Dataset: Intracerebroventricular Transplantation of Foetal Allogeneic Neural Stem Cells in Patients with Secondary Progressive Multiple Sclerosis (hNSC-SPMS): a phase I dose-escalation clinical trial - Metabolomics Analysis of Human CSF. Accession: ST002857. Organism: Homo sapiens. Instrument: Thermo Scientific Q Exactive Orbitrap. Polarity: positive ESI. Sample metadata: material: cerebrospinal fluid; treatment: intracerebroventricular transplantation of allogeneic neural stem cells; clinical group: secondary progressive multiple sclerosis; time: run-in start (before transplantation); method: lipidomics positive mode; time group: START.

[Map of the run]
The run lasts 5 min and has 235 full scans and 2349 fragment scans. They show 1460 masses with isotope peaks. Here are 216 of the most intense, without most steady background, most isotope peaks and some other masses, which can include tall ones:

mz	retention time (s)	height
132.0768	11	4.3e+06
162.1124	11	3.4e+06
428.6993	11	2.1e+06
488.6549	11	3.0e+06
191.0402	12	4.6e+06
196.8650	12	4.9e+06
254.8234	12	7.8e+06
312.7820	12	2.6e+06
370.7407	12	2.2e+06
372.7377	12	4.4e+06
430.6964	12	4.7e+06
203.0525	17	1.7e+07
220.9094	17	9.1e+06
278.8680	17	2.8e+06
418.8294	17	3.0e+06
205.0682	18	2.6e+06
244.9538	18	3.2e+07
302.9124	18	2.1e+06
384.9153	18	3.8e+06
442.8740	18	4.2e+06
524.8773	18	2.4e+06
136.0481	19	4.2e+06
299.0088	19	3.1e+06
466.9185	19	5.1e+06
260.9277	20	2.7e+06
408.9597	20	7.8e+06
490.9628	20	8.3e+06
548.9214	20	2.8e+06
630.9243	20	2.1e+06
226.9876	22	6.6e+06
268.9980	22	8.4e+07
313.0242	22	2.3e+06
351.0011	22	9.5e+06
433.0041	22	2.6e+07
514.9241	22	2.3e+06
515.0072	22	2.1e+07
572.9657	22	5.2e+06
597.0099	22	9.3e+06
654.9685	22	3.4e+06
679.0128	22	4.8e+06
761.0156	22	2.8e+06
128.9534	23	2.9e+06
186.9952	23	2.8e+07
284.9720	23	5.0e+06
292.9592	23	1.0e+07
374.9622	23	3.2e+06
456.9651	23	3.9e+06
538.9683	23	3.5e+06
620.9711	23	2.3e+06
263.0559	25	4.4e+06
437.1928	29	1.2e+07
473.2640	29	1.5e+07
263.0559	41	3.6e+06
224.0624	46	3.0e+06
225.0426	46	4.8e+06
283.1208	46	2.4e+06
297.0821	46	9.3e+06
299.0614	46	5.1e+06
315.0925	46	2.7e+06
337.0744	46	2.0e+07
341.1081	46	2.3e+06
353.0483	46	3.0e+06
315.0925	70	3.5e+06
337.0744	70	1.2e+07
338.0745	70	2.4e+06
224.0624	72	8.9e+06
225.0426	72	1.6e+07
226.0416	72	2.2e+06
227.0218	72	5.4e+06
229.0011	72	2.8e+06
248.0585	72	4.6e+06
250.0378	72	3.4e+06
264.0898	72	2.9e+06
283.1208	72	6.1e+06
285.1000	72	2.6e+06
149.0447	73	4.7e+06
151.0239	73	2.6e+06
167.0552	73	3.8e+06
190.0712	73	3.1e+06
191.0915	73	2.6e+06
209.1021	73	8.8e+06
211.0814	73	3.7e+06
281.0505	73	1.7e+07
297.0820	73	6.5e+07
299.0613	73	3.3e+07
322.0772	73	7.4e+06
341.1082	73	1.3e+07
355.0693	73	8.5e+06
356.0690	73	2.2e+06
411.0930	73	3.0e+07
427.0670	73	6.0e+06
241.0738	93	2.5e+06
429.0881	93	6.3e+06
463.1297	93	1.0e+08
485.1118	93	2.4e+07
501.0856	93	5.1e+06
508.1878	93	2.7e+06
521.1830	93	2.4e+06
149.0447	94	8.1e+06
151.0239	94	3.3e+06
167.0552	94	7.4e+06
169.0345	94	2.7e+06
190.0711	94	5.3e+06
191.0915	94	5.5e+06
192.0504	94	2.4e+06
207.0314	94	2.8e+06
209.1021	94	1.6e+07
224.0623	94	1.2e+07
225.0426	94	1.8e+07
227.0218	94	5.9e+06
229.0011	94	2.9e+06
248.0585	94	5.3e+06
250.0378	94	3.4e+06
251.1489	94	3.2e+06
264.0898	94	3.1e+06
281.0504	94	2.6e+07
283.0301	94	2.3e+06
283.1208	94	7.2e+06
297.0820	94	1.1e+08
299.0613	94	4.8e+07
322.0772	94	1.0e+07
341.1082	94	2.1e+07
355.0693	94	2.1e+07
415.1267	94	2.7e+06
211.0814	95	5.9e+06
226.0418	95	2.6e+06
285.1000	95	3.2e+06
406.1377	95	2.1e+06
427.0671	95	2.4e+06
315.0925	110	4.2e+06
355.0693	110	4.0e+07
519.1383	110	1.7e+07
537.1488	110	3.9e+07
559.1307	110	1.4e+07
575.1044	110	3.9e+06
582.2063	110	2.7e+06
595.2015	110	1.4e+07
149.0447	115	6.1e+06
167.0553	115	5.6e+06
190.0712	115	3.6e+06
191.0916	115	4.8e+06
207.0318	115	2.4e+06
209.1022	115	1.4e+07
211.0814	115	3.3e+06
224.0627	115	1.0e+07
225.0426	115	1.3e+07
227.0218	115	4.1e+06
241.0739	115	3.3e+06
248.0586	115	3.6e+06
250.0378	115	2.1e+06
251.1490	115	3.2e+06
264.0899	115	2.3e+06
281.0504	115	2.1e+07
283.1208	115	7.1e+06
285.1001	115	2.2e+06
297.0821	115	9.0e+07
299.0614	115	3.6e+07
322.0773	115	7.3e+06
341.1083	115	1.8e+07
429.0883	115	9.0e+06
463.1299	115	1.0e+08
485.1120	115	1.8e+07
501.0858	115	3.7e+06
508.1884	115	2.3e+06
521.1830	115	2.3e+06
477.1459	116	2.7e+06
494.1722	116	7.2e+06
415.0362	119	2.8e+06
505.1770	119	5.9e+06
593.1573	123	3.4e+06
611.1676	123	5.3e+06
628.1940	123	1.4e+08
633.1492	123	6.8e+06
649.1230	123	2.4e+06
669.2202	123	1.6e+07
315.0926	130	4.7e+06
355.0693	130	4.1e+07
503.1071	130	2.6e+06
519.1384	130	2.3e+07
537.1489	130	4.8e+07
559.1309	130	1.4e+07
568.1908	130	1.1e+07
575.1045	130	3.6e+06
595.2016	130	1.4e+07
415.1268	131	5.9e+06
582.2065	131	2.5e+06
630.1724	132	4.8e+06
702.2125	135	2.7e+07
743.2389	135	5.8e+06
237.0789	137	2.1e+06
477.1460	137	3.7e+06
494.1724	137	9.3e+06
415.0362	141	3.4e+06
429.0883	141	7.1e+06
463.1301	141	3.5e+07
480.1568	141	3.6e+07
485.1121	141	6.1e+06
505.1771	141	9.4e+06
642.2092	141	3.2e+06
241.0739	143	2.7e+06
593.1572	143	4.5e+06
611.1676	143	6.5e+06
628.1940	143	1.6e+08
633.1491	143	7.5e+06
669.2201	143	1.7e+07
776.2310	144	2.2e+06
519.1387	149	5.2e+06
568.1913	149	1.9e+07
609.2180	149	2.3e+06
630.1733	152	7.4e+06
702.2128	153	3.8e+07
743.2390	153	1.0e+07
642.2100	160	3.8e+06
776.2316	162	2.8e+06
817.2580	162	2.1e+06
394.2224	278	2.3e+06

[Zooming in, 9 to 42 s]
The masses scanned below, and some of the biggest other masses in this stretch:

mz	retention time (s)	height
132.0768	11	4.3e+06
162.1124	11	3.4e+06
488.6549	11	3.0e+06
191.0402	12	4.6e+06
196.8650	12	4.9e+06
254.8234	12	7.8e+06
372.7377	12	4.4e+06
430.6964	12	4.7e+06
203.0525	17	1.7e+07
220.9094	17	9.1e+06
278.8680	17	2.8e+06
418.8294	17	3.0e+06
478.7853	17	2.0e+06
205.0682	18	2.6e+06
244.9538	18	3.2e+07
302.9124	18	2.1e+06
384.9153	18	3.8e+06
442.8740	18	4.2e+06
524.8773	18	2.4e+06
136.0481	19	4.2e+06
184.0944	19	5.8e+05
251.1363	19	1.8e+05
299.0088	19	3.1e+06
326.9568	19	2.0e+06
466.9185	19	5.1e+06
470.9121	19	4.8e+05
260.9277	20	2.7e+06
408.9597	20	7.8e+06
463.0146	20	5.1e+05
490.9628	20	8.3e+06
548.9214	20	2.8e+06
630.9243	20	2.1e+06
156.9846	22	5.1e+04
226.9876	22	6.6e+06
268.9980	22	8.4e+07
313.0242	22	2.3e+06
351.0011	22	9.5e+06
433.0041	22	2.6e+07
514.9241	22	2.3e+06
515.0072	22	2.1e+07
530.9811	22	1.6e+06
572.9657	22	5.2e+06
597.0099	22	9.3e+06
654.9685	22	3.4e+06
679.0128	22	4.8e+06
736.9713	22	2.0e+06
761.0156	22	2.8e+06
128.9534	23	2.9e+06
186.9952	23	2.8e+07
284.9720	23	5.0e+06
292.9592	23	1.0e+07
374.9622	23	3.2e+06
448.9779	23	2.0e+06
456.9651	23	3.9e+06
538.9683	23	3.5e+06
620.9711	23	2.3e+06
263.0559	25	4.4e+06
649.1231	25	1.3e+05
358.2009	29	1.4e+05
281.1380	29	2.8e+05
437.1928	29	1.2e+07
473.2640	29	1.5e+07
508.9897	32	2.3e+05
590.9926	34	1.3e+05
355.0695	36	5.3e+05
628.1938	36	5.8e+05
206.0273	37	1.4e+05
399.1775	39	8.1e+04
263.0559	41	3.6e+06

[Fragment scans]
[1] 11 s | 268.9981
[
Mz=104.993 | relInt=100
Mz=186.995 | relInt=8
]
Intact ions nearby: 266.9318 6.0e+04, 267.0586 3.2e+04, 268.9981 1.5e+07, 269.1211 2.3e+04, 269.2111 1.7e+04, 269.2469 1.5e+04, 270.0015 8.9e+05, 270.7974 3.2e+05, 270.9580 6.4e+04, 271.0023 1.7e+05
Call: Probably not a sample metabolite as such: salt cluster ion, C6H9O6Na4+. Estimated probability 0.97.

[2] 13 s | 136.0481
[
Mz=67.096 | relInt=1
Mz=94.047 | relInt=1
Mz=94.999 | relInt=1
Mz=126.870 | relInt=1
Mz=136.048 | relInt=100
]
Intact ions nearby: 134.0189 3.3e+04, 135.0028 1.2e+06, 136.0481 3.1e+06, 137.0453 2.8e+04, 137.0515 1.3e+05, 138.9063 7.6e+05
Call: Tentative composition C4H7N3NaO+. Another ion of the same compound would help confirm this.

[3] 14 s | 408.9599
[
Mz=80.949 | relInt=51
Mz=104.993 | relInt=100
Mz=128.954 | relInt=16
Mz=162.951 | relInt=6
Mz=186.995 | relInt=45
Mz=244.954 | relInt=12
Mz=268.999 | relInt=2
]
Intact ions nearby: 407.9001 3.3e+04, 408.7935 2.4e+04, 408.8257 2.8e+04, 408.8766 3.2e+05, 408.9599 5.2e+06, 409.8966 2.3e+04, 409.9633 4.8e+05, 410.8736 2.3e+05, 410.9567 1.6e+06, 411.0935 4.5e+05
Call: Probably not a sample metabolite as such: salt cluster ion, C8H12O8ClNa6+. Estimated probability 0.95.

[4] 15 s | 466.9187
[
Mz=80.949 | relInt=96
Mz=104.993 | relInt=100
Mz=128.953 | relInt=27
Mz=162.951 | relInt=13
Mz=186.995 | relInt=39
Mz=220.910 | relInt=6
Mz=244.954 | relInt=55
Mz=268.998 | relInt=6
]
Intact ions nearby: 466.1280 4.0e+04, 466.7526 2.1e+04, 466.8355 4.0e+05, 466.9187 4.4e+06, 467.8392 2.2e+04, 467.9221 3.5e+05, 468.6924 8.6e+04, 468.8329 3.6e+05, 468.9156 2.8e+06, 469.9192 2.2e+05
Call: Probably not a sample metabolite as such: salt cluster ion, C8H12O8Cl2Na7+. Estimated probability 0.94.

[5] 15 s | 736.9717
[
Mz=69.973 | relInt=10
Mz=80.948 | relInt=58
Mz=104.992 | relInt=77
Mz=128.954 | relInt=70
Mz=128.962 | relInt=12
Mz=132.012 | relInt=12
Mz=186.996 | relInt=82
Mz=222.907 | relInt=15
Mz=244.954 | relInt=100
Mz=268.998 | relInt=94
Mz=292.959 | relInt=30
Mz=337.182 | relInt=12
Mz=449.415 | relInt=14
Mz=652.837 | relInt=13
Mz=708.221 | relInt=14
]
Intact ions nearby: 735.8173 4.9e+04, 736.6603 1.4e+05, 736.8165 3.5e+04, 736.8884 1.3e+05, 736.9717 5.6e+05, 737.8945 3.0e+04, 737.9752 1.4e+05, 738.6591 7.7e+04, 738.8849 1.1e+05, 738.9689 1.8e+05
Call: Probably not a sample metabolite as such: salt cluster ion, C16H24O16ClNa10+. Estimated probability 0.80.

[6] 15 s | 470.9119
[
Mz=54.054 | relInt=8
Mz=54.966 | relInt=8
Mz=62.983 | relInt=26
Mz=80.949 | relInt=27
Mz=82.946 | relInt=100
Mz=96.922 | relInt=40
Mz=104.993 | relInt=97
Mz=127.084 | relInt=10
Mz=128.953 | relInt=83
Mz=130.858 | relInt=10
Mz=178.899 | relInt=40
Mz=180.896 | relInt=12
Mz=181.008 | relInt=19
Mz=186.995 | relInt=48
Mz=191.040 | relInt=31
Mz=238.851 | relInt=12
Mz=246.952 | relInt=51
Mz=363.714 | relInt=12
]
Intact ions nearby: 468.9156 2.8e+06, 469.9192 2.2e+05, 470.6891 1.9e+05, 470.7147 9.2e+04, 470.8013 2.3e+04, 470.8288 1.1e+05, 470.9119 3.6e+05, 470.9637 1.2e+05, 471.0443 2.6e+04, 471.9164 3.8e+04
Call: Reads as inorganic or metal-containing ion. Estimated probability 0.80. The spectrum may be mixed.

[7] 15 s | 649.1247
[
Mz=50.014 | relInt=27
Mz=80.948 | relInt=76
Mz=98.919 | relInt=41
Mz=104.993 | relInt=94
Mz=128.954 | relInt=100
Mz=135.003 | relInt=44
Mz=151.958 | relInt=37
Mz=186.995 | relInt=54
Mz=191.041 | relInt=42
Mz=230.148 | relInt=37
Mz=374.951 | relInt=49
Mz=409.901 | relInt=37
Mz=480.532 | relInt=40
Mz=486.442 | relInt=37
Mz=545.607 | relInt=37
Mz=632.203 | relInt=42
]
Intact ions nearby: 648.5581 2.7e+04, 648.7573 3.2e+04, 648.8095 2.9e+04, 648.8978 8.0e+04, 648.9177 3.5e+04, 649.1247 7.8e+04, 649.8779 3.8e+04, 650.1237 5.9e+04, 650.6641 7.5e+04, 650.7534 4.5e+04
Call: Reads as inorganic or metal-containing ion. A better scan would help confirm this. Estimated probability 0.78. The spectrum may be mixed.

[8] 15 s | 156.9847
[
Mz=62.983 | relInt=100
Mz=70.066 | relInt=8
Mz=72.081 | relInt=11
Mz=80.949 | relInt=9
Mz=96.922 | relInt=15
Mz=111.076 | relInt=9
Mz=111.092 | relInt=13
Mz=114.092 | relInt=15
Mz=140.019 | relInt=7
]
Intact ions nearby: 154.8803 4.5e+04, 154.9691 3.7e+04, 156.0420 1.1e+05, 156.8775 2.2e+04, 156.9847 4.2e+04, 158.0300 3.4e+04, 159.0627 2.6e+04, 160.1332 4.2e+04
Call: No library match. No confident formula. The spectrum may be mixed.

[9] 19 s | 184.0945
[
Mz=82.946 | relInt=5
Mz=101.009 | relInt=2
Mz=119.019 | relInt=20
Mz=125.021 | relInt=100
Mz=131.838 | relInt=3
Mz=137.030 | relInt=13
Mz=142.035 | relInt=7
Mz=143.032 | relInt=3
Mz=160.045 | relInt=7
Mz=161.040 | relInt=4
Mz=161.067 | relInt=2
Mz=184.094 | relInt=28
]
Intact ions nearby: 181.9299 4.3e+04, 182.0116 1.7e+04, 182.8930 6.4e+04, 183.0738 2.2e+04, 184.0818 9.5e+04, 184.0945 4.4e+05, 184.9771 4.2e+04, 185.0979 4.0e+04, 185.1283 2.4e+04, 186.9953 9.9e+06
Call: [M+Na]+ of C7H15NO3, probably Carnitine, C[N+](C)(C)CC(O)CC(=O)O. Estimated probability 0.82.
Fragment ions:
  125.021 C4H6NaO3+ (loss of C3H9N)
  184.094 precursor
Candidates for C7H16NO3 [M+Na]+, with the chance of each:
  Carnitine, C[N+](C)(C)CC(O)CC(=O)O (82%)
  something else (18%)

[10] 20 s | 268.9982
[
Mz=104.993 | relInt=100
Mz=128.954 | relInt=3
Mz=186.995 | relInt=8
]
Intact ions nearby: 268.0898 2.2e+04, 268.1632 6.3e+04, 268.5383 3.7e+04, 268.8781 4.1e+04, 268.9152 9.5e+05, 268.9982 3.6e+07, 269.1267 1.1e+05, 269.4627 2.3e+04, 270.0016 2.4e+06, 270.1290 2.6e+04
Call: Probably not a sample metabolite as such: salt cluster ion, C6H9O6Na4+. Estimated probability 0.97.

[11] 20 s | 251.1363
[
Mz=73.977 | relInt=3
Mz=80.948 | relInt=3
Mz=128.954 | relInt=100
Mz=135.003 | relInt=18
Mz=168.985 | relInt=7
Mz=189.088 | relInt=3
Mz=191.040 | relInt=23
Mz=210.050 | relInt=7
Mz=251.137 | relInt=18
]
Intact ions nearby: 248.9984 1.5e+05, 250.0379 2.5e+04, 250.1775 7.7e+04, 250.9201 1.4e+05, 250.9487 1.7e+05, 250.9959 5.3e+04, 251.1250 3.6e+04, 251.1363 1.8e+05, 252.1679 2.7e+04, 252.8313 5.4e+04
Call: Tentative composition C11H20N2NaO3+. Another ion of the same compound would help confirm this. Much of the strong signal is not assigned to this ion. The spectrum may be mixed.

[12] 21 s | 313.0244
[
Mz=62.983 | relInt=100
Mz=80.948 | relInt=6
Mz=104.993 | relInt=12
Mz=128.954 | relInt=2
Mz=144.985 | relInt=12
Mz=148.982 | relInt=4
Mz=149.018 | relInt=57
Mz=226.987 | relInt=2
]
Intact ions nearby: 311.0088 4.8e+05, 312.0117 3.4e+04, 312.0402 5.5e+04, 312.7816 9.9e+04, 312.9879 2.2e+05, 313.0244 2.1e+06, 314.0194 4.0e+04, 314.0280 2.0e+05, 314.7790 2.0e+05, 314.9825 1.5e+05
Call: Reads as inorganic or metal-containing ion. Estimated probability 0.80.

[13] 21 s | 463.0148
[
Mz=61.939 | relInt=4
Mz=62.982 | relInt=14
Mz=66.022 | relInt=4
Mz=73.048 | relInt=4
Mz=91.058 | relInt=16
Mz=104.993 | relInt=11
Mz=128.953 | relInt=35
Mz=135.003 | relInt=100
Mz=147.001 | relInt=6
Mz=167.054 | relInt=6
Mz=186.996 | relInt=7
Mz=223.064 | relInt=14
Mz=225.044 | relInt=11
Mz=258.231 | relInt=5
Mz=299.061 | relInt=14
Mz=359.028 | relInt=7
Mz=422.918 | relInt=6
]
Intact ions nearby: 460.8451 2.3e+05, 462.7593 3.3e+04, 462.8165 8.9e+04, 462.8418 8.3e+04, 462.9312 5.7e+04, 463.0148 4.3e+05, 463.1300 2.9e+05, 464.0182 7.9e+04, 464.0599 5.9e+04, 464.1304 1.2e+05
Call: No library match. Formula candidates: C11H17N2O14P2+ 0.16. The spectrum may be mixed.

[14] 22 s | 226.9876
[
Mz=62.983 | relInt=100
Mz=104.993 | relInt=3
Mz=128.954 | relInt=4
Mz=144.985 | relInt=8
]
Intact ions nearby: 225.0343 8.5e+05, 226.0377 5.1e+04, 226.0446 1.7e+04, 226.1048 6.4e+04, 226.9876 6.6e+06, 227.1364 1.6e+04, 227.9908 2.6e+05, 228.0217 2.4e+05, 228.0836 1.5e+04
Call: Probably not a sample metabolite as such: salt cluster ion, C4H7O5Na4+. Estimated probability 0.97.

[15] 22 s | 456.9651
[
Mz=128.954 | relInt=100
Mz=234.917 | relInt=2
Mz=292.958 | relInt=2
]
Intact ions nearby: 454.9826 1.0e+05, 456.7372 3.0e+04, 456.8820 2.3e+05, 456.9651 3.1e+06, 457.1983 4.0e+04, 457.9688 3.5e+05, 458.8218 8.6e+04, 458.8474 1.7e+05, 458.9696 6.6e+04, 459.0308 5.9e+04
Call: Reads as inorganic or metal-containing ion. Estimated probability 0.80.

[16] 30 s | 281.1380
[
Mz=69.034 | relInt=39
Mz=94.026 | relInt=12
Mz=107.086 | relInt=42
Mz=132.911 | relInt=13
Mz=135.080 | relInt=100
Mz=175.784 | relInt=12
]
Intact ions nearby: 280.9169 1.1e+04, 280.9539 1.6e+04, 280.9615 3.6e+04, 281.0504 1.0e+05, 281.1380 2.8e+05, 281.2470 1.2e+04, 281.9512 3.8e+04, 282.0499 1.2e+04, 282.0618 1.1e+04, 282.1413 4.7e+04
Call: Ion formula C15H21O5+; adduct and structure open. Estimated probability 1.00.
Fragment ions:
  69.034 C4H5O+
  107.086 C8H11+
  135.080 C9H11O+
Candidates for C15H22O6 [M+H-H2O]+, with the chance of each:
  Cc1ccc(C2OC(CO)C(O)C(C(O)CO)O2)cc1C (27%)
  Cc1ccc(C2OCC(O)C(C(O)C(O)CO)O2)cc1C (9%)
  Cc1ccc(C2OCC(O)C(C(O)C(O)CO)O2)c(C)c1 (7%)
  something else (57%)

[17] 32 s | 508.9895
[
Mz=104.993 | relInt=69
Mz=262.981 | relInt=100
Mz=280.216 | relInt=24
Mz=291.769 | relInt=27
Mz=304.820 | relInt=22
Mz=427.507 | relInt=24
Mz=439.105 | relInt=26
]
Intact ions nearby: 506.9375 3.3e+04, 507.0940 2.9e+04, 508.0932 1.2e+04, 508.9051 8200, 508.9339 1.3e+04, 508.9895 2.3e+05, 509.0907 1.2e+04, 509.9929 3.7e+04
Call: [M+H]+ of C10H15N4O14P3; best candidate, uncertain: Inosine triphosphate, O=c1nc[nH]c2c1ncn2C1OC(COP(=O)(O)OP(=O)(O)OP(=O)(O)O)C(O)C1O. Estimated probability 0.61.
Candidates for C10H15N4O14P3 [M+H]+, with the chance of each:
  Inosine triphosphate, O=c1nc[nH]c2c1ncn2C1OC(COP(=O)(O)OP(=O)(O)OP(=O)(O)O)C(O)C1O (61%)
  something else (39%)

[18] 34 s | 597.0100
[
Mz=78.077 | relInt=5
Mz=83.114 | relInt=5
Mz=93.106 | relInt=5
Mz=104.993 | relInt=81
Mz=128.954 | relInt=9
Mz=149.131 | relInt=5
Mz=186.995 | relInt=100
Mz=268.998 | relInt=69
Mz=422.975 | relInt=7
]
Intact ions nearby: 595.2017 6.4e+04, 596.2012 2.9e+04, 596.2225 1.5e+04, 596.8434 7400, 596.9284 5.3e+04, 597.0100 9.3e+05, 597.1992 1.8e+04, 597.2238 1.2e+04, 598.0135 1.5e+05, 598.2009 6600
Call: Probably not a sample metabolite as such: salt cluster ion, C14H21O14Na8+. Estimated probability 0.92.

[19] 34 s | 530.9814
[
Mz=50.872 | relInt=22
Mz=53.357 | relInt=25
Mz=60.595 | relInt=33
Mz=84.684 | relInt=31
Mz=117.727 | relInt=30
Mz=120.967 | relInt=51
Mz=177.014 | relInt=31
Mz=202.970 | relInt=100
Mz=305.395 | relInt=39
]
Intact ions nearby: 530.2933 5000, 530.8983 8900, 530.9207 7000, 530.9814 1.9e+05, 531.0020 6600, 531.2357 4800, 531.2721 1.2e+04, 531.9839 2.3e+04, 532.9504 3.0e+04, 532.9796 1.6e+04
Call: Reads as inorganic or metal-containing ion. A better scan would help confirm this. Estimated probability 0.78.

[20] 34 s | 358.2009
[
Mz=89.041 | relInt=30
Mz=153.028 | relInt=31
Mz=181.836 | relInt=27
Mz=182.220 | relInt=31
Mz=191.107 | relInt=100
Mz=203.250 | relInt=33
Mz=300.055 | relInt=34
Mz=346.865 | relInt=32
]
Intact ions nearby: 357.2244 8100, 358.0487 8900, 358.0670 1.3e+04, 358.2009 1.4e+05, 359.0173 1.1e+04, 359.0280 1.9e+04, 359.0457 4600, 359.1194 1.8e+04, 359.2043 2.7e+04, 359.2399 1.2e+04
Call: Tentative composition C21H28NO4+. Much of the strong signal is not assigned to this ion.

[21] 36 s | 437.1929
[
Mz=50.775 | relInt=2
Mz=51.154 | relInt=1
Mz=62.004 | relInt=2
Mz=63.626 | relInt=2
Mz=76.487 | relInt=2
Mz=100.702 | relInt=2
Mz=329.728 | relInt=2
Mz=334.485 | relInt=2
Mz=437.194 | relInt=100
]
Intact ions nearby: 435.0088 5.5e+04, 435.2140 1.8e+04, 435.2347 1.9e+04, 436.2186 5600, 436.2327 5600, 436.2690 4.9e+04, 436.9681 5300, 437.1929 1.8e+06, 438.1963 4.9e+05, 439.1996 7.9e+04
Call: Tentative composition C24H30NaO6+. A better scan would help confirm this.

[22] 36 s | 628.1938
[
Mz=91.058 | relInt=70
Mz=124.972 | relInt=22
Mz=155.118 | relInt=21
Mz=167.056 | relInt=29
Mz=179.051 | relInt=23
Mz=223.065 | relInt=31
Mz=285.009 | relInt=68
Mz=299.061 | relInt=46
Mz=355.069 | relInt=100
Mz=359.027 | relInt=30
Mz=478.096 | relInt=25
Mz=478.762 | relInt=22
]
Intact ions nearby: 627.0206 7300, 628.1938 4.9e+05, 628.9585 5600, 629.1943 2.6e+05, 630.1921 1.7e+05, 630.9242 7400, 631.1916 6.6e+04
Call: Reads as siloxane background ion. Estimated probability 0.95.

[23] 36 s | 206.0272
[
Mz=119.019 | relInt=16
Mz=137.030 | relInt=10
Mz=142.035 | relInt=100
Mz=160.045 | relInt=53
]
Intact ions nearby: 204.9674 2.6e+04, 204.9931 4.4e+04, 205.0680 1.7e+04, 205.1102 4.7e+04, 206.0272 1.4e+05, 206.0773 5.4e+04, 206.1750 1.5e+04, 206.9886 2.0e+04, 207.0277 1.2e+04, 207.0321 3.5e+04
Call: Probably not a sample metabolite as such: magnesium adduct ion, MgC5H10O7+. Estimated probability 0.63.

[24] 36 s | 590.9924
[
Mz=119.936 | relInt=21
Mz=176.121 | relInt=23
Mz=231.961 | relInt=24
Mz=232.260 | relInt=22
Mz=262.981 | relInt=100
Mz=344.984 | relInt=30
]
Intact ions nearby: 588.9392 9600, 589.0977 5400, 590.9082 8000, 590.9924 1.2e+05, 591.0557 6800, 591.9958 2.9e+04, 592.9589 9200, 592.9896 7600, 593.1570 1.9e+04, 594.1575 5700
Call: Reads as inorganic or metal-containing ion. Estimated probability 0.65.

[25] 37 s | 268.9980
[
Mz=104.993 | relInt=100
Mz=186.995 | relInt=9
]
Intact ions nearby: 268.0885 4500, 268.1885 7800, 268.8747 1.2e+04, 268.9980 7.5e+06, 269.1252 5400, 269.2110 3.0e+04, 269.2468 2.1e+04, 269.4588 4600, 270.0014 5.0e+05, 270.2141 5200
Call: Probably not a sample metabolite as such: salt cluster ion, C6H9O6Na4+. Estimated probability 0.97.

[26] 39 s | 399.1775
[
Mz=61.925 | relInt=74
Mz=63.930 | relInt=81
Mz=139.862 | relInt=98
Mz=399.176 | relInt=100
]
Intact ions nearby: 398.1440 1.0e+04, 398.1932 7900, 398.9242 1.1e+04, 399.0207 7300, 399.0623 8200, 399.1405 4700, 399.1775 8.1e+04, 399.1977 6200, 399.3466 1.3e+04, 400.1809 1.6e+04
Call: Tentative composition C21H28NaO6+. Another ion of the same compound would help confirm this. Much of the strong signal is not assigned to this ion.

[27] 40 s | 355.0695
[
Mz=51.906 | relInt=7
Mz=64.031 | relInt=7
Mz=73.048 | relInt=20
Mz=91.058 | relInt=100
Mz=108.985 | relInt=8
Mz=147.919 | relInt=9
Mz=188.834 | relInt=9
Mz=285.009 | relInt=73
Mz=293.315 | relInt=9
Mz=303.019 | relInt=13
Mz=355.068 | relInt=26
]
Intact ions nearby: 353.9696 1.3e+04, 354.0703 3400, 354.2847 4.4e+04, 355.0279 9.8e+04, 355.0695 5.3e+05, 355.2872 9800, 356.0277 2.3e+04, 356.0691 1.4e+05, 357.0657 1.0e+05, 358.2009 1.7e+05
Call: Reads as siloxane background ion. Estimated probability 0.95.

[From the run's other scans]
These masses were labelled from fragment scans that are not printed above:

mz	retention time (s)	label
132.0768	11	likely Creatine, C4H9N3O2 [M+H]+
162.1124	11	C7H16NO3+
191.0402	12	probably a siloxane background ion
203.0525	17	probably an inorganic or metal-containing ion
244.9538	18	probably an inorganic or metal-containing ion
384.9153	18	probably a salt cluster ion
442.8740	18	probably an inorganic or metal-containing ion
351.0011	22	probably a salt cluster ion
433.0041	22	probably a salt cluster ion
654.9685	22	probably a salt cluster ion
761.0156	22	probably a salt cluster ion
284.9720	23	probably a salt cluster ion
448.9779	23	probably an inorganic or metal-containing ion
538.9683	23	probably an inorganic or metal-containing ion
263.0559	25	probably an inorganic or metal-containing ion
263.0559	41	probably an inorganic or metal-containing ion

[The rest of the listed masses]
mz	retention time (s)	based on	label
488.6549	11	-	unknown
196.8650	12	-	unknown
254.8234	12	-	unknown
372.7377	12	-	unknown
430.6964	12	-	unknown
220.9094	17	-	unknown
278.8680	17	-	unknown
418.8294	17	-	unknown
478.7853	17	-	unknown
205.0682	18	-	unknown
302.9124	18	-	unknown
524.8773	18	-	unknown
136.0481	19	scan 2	tentatively C4H7N3NaO+
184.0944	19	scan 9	likely Carnitine, C7H15NO3 [M+Na]+
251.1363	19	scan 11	tentatively C11H20N2NaO3+ (the spectrum may be mixed)
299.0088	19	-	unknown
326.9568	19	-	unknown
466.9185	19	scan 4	probably a salt cluster ion
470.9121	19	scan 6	probably an inorganic or metal-containing ion
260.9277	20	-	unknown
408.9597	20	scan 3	probably a salt cluster ion
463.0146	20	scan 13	unknown
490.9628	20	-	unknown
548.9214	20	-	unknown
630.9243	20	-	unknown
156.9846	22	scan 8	unknown
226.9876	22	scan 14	probably a salt cluster ion
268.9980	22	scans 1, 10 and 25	probably a salt cluster ion
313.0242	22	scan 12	probably an inorganic or metal-containing ion
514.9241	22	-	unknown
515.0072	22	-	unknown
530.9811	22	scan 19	probably an inorganic or metal-containing ion
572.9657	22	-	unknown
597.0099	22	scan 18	probably a salt cluster ion
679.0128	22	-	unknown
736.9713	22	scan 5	probably a salt cluster ion
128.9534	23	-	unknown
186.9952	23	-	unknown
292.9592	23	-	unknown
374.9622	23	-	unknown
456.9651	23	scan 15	probably an inorganic or metal-containing ion
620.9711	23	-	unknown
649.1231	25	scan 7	probably an inorganic or metal-containing ion
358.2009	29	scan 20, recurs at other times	tentatively C21H28NO4+ (the spectrum may be mixed) (perhaps background, or a peak's tail)
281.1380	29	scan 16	C15H21O5+
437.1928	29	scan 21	tentatively C24H30NaO6+
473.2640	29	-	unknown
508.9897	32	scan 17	tentatively Inosine triphosphate, C10H15N4O14P3 [M+H]+
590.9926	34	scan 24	probably an inorganic or metal-containing ion
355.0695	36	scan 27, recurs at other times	probably a siloxane background ion (perhaps background, or a peak's tail)
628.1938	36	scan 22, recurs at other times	probably a siloxane background ion (perhaps background, or a peak's tail)
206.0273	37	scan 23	probably a magnesium adduct ion
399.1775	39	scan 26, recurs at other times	tentatively C21H28NaO6+ (the spectrum may be mixed) (perhaps background, or a peak's tail)